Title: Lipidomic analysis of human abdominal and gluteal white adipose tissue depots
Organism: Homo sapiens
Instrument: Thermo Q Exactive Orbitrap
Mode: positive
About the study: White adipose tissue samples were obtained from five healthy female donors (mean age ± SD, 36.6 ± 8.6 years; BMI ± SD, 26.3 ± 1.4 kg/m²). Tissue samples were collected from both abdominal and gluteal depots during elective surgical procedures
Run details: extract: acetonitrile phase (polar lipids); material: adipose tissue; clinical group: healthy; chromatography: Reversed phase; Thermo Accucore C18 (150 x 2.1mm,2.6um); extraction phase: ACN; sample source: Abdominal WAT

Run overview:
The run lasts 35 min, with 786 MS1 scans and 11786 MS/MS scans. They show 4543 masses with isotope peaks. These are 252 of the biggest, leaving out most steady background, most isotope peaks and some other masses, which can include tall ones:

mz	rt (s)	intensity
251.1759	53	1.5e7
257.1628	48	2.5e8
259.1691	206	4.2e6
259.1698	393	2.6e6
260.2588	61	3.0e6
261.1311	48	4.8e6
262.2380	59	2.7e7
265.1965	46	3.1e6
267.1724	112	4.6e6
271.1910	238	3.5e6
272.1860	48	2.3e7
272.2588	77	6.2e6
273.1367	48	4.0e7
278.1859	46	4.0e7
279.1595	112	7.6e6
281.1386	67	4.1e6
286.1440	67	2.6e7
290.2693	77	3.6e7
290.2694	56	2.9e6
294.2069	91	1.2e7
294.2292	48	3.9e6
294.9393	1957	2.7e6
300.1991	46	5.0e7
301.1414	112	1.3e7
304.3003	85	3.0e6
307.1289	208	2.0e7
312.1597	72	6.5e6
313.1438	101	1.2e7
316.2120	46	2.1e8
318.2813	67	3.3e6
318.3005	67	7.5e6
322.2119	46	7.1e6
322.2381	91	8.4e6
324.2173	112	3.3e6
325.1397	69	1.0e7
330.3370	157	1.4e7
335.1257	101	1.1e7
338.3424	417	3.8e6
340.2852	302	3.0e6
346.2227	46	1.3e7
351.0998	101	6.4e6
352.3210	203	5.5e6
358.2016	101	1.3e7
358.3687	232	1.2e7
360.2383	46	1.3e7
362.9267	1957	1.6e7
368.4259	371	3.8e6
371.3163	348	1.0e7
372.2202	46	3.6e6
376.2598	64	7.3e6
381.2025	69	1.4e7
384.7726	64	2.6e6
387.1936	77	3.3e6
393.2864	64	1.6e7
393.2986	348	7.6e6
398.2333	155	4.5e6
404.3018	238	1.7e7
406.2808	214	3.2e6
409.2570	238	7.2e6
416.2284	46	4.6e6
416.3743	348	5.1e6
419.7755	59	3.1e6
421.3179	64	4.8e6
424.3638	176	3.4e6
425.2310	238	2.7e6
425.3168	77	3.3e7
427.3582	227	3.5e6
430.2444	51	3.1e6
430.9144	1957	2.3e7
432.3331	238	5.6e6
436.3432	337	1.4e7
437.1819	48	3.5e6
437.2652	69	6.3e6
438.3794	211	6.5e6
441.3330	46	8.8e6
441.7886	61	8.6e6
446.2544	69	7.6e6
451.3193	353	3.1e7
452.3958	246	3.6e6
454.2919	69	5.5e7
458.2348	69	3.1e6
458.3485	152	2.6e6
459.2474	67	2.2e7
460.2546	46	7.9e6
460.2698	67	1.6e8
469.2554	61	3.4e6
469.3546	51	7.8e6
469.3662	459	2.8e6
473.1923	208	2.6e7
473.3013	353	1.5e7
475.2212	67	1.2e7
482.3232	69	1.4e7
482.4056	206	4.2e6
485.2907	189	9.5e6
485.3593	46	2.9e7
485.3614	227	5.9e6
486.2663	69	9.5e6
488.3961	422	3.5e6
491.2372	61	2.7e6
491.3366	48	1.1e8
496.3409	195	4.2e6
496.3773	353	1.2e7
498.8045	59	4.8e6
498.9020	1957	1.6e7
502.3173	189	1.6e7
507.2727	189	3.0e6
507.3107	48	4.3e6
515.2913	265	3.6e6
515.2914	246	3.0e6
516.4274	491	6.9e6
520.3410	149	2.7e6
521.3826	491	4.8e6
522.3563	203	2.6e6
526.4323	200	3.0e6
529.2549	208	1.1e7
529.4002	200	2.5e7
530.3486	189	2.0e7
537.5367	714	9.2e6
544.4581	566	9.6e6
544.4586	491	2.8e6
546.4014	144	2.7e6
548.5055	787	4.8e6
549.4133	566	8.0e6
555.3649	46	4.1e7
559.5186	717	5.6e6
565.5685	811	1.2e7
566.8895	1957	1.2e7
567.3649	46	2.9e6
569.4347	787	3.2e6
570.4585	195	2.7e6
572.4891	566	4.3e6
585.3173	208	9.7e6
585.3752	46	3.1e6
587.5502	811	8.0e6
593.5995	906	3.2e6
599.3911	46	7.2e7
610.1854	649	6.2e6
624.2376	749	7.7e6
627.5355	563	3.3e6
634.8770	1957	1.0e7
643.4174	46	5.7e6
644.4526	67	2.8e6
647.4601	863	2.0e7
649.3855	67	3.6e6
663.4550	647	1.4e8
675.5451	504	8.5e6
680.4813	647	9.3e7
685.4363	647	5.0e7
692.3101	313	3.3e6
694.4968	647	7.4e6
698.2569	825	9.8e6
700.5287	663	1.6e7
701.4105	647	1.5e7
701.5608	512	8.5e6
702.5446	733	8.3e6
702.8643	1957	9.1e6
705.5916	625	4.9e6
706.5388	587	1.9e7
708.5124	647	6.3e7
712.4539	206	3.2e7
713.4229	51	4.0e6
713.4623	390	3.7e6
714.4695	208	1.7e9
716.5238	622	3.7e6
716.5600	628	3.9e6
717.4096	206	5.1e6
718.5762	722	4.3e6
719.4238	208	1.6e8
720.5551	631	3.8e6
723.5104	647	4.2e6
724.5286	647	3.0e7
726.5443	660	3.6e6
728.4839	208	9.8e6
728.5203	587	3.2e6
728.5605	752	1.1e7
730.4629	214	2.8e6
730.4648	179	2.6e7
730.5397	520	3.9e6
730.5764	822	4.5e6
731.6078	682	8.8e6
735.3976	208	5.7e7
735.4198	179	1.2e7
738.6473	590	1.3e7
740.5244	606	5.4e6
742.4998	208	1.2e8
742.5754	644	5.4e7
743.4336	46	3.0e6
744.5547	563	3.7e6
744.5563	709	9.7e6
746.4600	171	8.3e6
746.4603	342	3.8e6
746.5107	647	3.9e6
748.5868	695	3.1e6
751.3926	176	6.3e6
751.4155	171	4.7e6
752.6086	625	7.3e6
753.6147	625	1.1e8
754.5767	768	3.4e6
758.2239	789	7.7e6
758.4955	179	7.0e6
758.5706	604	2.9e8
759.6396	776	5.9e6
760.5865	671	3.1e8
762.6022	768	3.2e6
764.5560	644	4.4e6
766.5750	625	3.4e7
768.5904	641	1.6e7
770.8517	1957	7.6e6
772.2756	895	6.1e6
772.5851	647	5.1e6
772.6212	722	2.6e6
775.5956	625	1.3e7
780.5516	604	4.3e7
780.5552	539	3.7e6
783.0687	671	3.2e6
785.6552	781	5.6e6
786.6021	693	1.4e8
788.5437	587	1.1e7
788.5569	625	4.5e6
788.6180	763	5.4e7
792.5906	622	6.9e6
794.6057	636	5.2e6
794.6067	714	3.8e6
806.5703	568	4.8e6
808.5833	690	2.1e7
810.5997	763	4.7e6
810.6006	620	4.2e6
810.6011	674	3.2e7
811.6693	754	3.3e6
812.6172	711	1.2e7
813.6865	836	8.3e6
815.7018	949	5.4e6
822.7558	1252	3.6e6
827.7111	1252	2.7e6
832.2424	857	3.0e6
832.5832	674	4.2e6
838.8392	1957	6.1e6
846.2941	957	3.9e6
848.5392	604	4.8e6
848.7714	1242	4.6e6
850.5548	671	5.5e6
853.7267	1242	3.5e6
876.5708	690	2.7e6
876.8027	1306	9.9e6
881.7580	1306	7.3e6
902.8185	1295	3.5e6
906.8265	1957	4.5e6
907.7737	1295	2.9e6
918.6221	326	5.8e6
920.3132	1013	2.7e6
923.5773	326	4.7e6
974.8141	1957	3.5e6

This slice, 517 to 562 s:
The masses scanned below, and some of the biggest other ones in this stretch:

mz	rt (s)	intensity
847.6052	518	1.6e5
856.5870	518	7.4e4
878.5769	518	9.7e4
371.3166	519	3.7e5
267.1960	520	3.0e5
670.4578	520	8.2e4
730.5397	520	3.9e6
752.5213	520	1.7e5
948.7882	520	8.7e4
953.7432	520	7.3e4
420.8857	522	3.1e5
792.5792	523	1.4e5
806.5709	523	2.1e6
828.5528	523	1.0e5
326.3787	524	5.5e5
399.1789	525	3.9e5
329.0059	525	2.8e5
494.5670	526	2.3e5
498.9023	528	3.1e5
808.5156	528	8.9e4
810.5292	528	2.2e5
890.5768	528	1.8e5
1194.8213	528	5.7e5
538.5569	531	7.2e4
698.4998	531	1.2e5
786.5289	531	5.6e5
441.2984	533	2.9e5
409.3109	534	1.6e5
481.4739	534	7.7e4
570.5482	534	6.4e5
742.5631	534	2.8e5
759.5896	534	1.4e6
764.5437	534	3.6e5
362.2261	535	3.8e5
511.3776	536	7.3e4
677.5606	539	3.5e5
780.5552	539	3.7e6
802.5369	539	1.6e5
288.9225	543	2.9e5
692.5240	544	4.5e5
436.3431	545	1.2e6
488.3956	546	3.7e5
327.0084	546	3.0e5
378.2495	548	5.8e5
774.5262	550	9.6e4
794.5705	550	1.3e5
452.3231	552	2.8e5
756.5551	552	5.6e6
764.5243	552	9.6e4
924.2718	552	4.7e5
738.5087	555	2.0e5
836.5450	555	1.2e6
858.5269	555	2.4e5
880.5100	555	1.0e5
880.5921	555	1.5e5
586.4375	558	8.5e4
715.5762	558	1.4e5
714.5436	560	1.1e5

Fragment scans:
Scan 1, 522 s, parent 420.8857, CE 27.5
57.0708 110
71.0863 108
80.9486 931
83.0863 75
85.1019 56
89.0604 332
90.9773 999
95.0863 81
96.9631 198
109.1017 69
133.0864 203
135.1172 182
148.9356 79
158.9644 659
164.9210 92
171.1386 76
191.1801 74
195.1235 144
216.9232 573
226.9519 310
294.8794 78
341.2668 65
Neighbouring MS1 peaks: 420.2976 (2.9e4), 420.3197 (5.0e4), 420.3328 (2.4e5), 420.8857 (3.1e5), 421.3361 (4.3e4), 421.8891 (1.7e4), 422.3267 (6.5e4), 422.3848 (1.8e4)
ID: Likely inorganic or metal-containing ion. (p = 0.80)

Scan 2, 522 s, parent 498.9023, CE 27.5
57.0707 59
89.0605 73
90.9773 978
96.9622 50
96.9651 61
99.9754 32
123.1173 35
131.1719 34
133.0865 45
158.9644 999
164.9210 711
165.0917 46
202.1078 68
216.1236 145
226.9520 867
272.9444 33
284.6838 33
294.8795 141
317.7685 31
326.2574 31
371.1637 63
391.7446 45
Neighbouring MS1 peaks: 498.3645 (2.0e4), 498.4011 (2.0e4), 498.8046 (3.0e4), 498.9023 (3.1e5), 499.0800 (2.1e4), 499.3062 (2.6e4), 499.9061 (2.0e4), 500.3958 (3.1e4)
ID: Likely salt cluster ion. (p = 0.80)

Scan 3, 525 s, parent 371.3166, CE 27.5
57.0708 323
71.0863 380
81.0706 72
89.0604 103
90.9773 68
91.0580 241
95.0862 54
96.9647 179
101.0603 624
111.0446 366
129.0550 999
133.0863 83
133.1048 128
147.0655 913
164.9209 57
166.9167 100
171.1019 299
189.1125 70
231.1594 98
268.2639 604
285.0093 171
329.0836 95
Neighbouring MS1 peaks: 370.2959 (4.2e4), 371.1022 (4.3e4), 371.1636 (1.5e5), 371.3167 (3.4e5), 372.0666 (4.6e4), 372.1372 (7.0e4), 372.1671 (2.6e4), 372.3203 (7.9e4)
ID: [M+H]+ of C22H42O4; best candidate, uncertain: Di(2-ethylhexyl) adipate, CCCCC(CC)COC(=O)CCCCC(=O)OCC(CC)CCCC. (p = 0.67).
Assigned peaks:
  m/z 57.0708 C4H9+
  m/z 71.0863 C5H11+
  m/z 81.0706 C6H9+
  m/z 95.0862 C7H11+
  m/z 101.0603 C5H9O2+
  m/z 111.0446 C6H7O2+
  m/z 129.0550 C6H9O3+
  m/z 147.0655 C6H11O4+
  m/z 171.1019 C9H15O3+
  m/z 189.1125 C9H17O4+ (loss of C13H26)
  m/z 231.1594 C12H23O4+ (loss of C10H20)
Possible structures for C22H42O4 [M+H]+ (probability):
  0.67 Di(2-ethylhexyl) adipate, CCCCC(CC)COC(=O)CCCCC(=O)OCC(CC)CCCC
  0.08 Dioctyl adipate, CCCCCCCCOC(=O)CCCCC(=O)OCCCCCCCC
  0.25 none of these

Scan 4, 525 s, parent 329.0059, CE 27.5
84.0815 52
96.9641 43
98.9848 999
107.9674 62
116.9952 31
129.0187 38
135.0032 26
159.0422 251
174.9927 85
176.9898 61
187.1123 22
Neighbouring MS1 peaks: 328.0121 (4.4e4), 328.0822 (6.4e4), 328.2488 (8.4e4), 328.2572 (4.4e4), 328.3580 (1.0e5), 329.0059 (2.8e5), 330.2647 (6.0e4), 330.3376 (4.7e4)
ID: Tentative composition C9H19Cl3O4P+. What was isolated is the M+2 isotope of that ion.

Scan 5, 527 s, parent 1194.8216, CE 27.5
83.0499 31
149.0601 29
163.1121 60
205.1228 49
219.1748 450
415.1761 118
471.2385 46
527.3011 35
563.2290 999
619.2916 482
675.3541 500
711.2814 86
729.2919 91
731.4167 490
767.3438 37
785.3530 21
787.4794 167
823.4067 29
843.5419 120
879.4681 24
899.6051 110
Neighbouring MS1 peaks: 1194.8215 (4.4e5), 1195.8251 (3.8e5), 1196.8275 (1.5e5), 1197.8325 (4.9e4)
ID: Tentative composition C73H112NO12+. (p = 0.35).
Assigned peaks:
  m/z 163.1121 C11H15O+
  m/z 205.1228 C13H17O2+
  m/z 219.1748 C15H23O+
  m/z 415.1761 C23H27O7+
  m/z 471.2385 C27H35O7+
  m/z 675.3541 C40H51O9+
  m/z 729.2919 C41H45O12+
  m/z 731.4167 C44H59O9+
  m/z 787.4794 C48H67O9+
  m/z 843.5419 C52H75O9+
  m/z 899.6051 C56H83O9+

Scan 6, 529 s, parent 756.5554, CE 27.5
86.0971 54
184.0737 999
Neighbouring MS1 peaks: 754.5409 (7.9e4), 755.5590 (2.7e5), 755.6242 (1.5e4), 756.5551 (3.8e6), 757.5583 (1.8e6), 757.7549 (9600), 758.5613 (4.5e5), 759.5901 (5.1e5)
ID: C42H79NO8P+; most likely C42H78NO8P as [M+H]+. No structure assigned. (p = 0.93). Class: Glycerophospholipids.
Assigned peaks:
  m/z 86.0971 C5H12N+
  m/z 184.0737 C5H15NO4P+

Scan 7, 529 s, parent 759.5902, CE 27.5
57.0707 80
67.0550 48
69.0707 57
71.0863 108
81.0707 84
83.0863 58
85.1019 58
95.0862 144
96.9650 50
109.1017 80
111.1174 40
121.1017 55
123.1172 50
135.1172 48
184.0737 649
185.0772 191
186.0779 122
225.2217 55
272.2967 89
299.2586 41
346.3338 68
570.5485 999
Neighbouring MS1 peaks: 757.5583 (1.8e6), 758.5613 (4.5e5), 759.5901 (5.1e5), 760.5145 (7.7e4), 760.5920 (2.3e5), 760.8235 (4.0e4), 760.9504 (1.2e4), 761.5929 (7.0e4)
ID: Small ions: 121.1017 C9H13+, 109.1017 C8H13+, 95.0862 C7H11+, 85.1019 C6H13+, 83.0863 C6H11+, 81.0707 C6H9+.

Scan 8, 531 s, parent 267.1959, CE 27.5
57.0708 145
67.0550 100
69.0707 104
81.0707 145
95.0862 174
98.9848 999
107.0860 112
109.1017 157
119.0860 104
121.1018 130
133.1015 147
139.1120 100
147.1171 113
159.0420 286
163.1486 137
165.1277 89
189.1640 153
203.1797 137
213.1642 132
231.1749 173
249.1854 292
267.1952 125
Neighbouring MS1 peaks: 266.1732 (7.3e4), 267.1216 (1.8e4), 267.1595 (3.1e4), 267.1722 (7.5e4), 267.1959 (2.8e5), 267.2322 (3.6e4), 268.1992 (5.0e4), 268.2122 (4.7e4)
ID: Ion formula C16H27O3+; adduct and structure open. (p = 0.96).
Assigned peaks:
  m/z 57.0708 C4H9+
  m/z 67.0550 C5H7+
  m/z 69.0707 C5H9+ (loss of C11H18O3)
  m/z 81.0707 C6H9+ (loss of C10H18O3)
  m/z 95.0862 C7H11+ (loss of C9H16O3)
  m/z 107.0860 C8H11+ (loss of C8H16O3)
  m/z 109.1017 C8H13+ (loss of C8H14O3)
  m/z 119.0860 C9H11+ (loss of C7H16O3)
  m/z 121.1018 C9H13+ (loss of C7H14O3)
  m/z 133.1015 C10H13+ (loss of C6H14O3)
  m/z 139.1120 C9H15O+ (loss of C7H12O2)
  m/z 147.1171 C11H15+ (loss of C5H12O3)
  m/z 163.1486 C12H19+ (loss of C4H8O3)
  m/z 165.1277 C11H17O+ (loss of C5H10O2)
  m/z 189.1640 C14H21+ (loss of C2H6O3)
  m/z 203.1797 C15H23+ (loss of CH2O2 + H2O)
  m/z 213.1642 C16H21+ (loss of 3 H2O)
  m/z 231.1749 C16H23O+ (loss of 2 H2O)
  m/z 249.1854 C16H25O2+ (loss of H2O)
  m/z 267.1952 C16H27O3+ (precursor)

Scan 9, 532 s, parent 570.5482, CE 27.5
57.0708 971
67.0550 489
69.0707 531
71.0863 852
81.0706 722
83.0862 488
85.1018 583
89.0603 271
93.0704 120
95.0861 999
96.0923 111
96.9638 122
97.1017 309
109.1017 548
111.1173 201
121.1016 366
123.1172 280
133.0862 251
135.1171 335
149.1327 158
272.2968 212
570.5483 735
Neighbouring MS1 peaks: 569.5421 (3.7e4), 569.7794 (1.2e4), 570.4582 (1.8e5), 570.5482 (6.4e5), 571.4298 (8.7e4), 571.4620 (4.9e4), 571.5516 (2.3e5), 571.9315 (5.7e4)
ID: Small ions: 149.1327 C11H17+, 135.1171 C10H15+, 133.0862 C6H13O3+, 123.1172 C9H15+, 121.1016 C9H13+, 111.1173 C8H15+, 109.1017 C8H13+, 97.1017 C7H13+, 95.0861 C7H11+, 93.0704 C7H9+, 89.0603 C4H9O2+, 85.1018 C6H13+, 83.0862 C6H11+, 81.0706 C6H9+. Often a marker: 133.0862 (polyethylene glycol unit), 89.0603 (polyethylene glycol unit); isomers are possible.

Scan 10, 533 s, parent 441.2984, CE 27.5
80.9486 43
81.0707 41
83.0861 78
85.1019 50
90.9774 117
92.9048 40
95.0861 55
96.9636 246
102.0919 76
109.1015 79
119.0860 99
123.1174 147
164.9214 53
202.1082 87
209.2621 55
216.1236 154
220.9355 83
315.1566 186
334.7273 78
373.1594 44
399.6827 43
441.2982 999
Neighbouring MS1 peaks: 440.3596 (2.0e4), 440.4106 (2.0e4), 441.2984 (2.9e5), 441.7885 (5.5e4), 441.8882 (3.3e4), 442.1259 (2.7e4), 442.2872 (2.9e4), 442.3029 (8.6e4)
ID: Ion formula C26H42NaO4+; adduct and structure open. This scan alone may not settle the call.

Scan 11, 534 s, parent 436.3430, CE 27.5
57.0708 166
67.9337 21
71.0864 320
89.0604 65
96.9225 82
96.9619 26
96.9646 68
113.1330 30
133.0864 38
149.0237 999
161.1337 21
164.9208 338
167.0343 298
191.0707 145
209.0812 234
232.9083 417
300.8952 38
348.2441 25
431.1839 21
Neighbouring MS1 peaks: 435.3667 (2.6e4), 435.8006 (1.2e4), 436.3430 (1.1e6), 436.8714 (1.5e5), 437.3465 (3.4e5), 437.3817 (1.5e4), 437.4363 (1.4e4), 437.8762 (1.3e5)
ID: Tentatively Diisononyl phthalate, CC(C)CCCCCCOC(=O)c1ccccc1C(=O)OCCCCCCC(C)C or a related isomer (C26H42O4, [M+NH4]+). (p = 0.68). Class: Benzene and substituted derivatives.
Assigned peaks:
  m/z 57.0708 C4H9+
  m/z 71.0864 C5H11+
  m/z 149.0237 C8H5O3+
  m/z 167.0343 C8H7O4+
  m/z 191.0707 C11H11O3+
  m/z 209.0812 C11H13O4+
Possible structures for C26H42O4 [M+NH4]+ (probability):
  0.27 Diisononyl phthalate, CC(C)CCCCCCOC(=O)c1ccccc1C(=O)OCCCCCCC(C)C
  0.03 3-O-pentadecyl 1-O-propyl benzene-1,3-dicarboxylate, CCCCCCCCCCCCCCCOC(=O)c1cccc(C(=O)OCCC)c1
  0.03 Dinonyl phthalate, CCCCCCCCCOC(=O)c1ccccc1C(=O)OCCCCCCCCC
  0.03 Octyl decyl phthalate, CCCCCCCCCCOC(=O)c1ccccc1C(=O)OCCCCCCCC
  0.64 none of these

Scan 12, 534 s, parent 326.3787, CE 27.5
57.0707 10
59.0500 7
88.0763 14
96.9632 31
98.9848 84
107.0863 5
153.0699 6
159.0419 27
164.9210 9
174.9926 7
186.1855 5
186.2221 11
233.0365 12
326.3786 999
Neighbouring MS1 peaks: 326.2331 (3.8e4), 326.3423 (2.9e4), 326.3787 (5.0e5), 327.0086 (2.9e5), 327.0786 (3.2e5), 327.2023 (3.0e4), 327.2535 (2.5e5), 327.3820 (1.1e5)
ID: Tentative composition C22H48N+.

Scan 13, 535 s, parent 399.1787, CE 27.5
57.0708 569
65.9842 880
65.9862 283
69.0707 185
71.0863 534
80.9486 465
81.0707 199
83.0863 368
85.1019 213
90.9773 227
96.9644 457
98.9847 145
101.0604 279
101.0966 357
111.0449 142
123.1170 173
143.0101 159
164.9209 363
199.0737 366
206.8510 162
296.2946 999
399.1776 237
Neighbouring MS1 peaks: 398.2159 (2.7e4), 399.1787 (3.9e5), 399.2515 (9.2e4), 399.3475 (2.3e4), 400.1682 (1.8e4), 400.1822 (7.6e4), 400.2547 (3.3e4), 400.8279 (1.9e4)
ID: Ion formula C18H32KO7+; adduct and structure open. (p = 0.97). Class: Carboxylic acids and derivatives. This ion alone may not settle the call.
Assigned peaks:
  m/z 57.0708 C4H9+
  m/z 69.0707 C5H9+
  m/z 71.0863 C5H11+
  m/z 81.0707 C6H9+
  m/z 83.0863 C6H11+
  m/z 85.1019 C6H13+
  m/z 98.9847 C2H4KO2+
  m/z 101.0604 C5H9O2+
  m/z 101.0966 C6H13O+
  m/z 111.0449 C6H7O2+
  m/z 123.1170 C9H15+
  m/z 143.0101 C4H8KO3+
  m/z 199.0737 C8H16KO3+
  m/z 399.1776 C18H32KO7+ (precursor)

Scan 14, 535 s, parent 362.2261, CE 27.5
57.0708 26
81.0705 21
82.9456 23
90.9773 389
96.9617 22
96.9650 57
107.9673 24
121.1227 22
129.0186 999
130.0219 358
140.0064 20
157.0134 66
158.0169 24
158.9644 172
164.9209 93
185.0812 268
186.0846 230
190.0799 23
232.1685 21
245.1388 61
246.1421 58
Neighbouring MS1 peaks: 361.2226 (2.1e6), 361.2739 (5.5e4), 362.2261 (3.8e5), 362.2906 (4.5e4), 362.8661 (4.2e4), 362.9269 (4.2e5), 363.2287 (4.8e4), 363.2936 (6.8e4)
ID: [M+H]+ of C18H32O7, probably Tributyl citrate, CCCCOC(=O)CC(O)(CC(=O)OCCCC)C(=O)OCCCC. (p = 0.77) Class: Carboxylic acids and derivatives. What was isolated is the M+1 isotope of that ion.

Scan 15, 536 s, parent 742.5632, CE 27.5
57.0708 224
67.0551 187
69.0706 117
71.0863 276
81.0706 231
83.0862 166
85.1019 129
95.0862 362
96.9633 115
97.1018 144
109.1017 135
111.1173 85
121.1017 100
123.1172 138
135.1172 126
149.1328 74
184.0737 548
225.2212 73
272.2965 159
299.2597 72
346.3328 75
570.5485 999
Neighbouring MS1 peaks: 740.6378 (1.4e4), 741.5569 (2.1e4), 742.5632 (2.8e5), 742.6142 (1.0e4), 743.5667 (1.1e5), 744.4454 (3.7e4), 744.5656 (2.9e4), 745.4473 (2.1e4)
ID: Ranked ion formulas (unconfirmed): C45H76NO7+ 0.82. Top candidate: [M+H]+ of C45H75NO7. Under C45H76NO7+: fragment formulas: 346.3328 C20H44NO3+, 299.2597 C18H35O3+, 272.2965 C17H38NO+, 225.2212 C15H29O+, 149.1328 C11H17+, 135.1172 C10H15+, 123.1172 C9H15+, 121.1017 C9H13+, 111.1173 C8H15+, 109.1017 C8H13+, 97.1018 C7H13+, 95.0862 C7H11+, 85.1019 C6H13+, 83.0862 C6H11+, 81.0706 C6H9+, 71.0863 C5H11+, 69.0706 C5H9+, 67.0551 C5H7+, 57.0708 C4H9+.

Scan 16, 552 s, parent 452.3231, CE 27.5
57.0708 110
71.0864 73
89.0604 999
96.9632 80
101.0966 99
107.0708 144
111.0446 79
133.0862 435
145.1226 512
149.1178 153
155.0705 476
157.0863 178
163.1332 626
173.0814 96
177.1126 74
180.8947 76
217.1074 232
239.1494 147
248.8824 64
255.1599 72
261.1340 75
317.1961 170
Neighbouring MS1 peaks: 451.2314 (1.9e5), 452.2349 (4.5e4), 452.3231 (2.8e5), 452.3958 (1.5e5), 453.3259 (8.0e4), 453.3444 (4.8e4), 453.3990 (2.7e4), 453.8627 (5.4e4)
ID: [M+NH4]+ of C22H42O8, probably Bis[2-(2-butoxyethoxy)ethyl] hexandioate, CCCCOCCOCCOC(=O)CCCCC(=O)OCCOCCOCCCC. (p = 0.72).
Assigned peaks:
  m/z 57.0708 C4H9+ (*CCCC)
  m/z 71.0864 C5H11+
  m/z 89.0604 C4H9O2+
  m/z 101.0966 C6H13O+ (*CCOCCCC)
  m/z 107.0708 C4H11O3+
  m/z 111.0446 C6H7O2+
  m/z 133.0862 C6H13O3+
  m/z 145.1226 C8H17O2+ (*CCOCCOCCCC)
  m/z 149.1178 C7H17O3+
  m/z 155.0705 C8H11O3+
  m/z 157.0863 C8H13O3+
  m/z 163.1332 C8H19O3+ (*OCCOCCOCCCC)
  m/z 173.0814 C8H13O4+
  m/z 177.1126 C8H17O4+
  m/z 217.1074 C10H17O5+
  m/z 239.1494 C10H23O6+
Possible structures for C22H42O8 [M+NH4]+ (probability):
  0.72 Bis[2-(2-butoxyethoxy)ethyl] hexandioate, CCCCOCCOCCOC(=O)CCCCC(=O)OCCOCCOCCCC
  0.28 none of these

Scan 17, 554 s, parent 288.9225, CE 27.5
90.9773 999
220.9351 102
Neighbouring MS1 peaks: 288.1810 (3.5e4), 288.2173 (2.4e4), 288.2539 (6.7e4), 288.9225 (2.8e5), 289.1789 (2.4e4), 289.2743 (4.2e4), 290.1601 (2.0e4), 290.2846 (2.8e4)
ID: Likely inorganic or metal-containing ion. (p = 0.80)

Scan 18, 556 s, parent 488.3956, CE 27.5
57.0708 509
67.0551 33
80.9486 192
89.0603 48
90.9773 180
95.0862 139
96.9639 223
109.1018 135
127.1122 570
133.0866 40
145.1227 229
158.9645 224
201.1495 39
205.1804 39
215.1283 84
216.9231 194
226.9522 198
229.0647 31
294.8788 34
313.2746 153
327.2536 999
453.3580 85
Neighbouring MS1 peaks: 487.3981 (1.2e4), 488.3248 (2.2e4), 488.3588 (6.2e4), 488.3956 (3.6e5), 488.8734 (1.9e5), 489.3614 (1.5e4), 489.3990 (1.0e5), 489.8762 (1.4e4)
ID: Tentative composition C27H54NO6+.
Assigned peaks:
  m/z 57.0708 C4H9+
  m/z 95.0862 C7H11+
  m/z 109.1018 C8H13+
  m/z 127.1122 C8H15O+
  m/z 145.1227 C8H17O2+
  m/z 215.1283 C11H19O4+
  m/z 313.2746 C19H37O3+ (loss of C8H17NO3)
  m/z 327.2536 C19H35O4+ (loss of C8H19NO2)
  m/z 453.3580 C27H49O5+ (loss of H2O + NH3)

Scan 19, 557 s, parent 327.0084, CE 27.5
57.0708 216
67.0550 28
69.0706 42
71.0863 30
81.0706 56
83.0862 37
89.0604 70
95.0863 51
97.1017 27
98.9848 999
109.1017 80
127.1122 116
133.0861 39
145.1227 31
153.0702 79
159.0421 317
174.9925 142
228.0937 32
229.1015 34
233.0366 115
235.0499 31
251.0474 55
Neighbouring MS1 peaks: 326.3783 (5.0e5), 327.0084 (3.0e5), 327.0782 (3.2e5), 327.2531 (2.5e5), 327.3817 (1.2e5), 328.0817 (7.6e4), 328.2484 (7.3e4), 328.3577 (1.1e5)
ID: Tentative composition C9H19Cl3O4P+. The spectrum may be mixed.

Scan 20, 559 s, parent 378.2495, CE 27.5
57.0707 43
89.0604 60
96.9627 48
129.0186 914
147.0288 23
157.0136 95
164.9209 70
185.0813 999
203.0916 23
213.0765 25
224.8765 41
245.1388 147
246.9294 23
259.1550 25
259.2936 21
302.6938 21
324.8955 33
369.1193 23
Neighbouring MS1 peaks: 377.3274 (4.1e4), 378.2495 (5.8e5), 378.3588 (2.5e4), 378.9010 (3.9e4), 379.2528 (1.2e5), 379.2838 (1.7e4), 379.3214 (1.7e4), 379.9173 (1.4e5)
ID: [M+NH4]+ of C18H32O7, probably Tributyl citrate, CCCCOC(=O)CC(O)(CC(=O)OCCCC)C(=O)OCCCC. (p = 0.72).
Assigned peaks:
  m/z 57.0707 C4H9+ (*CCCC)
  m/z 89.0604 C4H9O2+
  m/z 129.0186 C5H5O4+
  m/z 157.0136 C6H5O5+
  m/z 185.0813 C9H13O4+
  m/z 245.1388 C12H21O5+ (*C(O)(CC(=O)OCCCC)C(=O)OCCCC)
Possible structures for C18H32O7 [M+NH4]+ (probability):
  0.72 Tributyl citrate, CCCCOC(=O)CC(O)(CC(=O)OCCCC)C(=O)OCCCC
  0.05 tris(2-methylpropyl) 2-hydroxypropane-1,2,3-tricarboxylate, CC(C)COC(=O)CC(O)(CC(=O)OCC(C)C)C(=O)OCC(C)C
  0.03 dibutyl 2-(1-butylperoxyethenyl)-2-hydroxybutanedioate, C=C(OOCCCC)C(O)(CC(=O)OCCCC)C(=O)OCCCC
  0.20 none of these

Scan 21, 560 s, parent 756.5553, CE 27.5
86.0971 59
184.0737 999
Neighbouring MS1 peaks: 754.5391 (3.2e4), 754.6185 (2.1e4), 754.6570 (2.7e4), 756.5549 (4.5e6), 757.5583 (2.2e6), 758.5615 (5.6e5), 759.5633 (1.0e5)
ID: C42H79NO8P+; most likely C42H78NO8P as [M+H]+. No structure assigned. (p = 0.93). Class: Glycerophospholipids.
Assigned peaks:
  m/z 86.0971 C5H12N+
  m/z 184.0737 C5H15NO4P+

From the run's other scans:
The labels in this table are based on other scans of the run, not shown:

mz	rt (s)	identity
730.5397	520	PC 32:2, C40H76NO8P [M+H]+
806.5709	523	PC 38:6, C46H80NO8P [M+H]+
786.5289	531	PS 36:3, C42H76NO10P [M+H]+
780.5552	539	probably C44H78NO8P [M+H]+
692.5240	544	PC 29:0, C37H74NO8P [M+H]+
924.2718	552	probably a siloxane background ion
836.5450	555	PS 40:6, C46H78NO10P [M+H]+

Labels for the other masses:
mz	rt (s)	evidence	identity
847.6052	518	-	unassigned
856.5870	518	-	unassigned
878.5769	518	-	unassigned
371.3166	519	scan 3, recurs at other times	tentatively Di(2-ethylhexyl) adipate, C22H42O4 [M+H]+, usually a lab contaminant (perhaps background, or a peak's tail)
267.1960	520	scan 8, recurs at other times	C16H27O3+ (perhaps background, or a peak's tail)
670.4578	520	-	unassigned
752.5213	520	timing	probably [M+Na]+ of the molecule that gives 730.5397 (PC 32:2)
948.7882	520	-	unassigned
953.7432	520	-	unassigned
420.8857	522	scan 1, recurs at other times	probably an inorganic or metal-containing ion (perhaps background, or a peak's tail)
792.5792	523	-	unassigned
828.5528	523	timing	probably [M+Na]+ of the molecule that gives 806.5709 (PC 38:6)
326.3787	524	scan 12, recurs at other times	tentatively C22H48N+ (perhaps background, or a peak's tail)
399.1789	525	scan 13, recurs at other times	probably C18H32KO7+ (perhaps background, or a peak's tail)
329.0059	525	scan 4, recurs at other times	perhaps an isotope peak of C9H19Cl3O4P+ (perhaps background, or a peak's tail)
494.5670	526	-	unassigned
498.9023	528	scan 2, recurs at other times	probably a salt cluster ion (perhaps background, or a peak's tail)
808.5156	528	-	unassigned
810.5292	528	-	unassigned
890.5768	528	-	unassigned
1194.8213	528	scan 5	tentatively C73H112NO12+
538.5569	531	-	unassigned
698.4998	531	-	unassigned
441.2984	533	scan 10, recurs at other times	probably C26H42NaO4+ (perhaps background, or a peak's tail)
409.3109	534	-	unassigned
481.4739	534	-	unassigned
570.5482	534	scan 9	unassigned
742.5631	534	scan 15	unassigned
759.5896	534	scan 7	unassigned
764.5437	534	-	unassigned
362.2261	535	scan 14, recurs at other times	perhaps an isotope peak of C18H33O7+ (perhaps background, or a peak's tail)
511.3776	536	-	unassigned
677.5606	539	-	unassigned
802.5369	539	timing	probably [M+Na]+ of the molecule that gives 780.5552 (C44H78NO8P)
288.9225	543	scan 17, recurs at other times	probably an inorganic or metal-containing ion (perhaps background, or a peak's tail)
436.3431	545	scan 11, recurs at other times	tentatively Diisononyl phthalate or an isomer, C26H42O4 [M+NH4]+, usually a lab contaminant (perhaps background, or a peak's tail)
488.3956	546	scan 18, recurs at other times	tentatively C27H54NO6+ (perhaps background, or a peak's tail)
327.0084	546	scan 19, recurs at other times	tentatively C9H19Cl3O4P+ (the spectrum may be mixed) (perhaps background, or a peak's tail)
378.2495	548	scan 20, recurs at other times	likely Tributyl citrate, C18H32O7 [M+NH4]+, usually a lab contaminant (perhaps background, or a peak's tail)
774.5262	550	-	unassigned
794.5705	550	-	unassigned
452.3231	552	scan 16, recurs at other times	likely Bis[2-(2-butoxyethoxy)ethyl] hexandioate, C22H42O8 [M+NH4]+, usually a lab contaminant (perhaps background, or a peak's tail)
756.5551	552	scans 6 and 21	probably C42H78NO8P [M+H]+
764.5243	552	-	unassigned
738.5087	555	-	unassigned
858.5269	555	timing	probably [M+Na]+ of the molecule that gives 836.5450 (PS 40:6)
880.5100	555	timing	probably [M+2Na-H]+ of the molecule that gives 836.5450 (PS 40:6)
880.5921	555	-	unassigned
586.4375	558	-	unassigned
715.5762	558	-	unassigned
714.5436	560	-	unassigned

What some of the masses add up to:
- At 520 s, 2 masses probably come from one molecule, PC 32:2 (C40H76NO8P): 730.5397 [M+H]+ and 752.5213 [M+Na]+.
- At 523 s, 2 masses probably come from one molecule, PC 38:6 (C46H80NO8P): 806.5709 [M+H]+ and 828.5528 [M+Na]+.
- At 539 s, 2 masses probably come from one molecule, C44H78NO8P: 780.5552 [M+H]+ and 802.5369 [M+Na]+.
- At 555 s, 3 masses probably come from one molecule, PS 40:6 (C46H78NO10P): 836.5450 [M+H]+, 858.5269 [M+Na]+ and 880.5100 [M+2Na-H]+.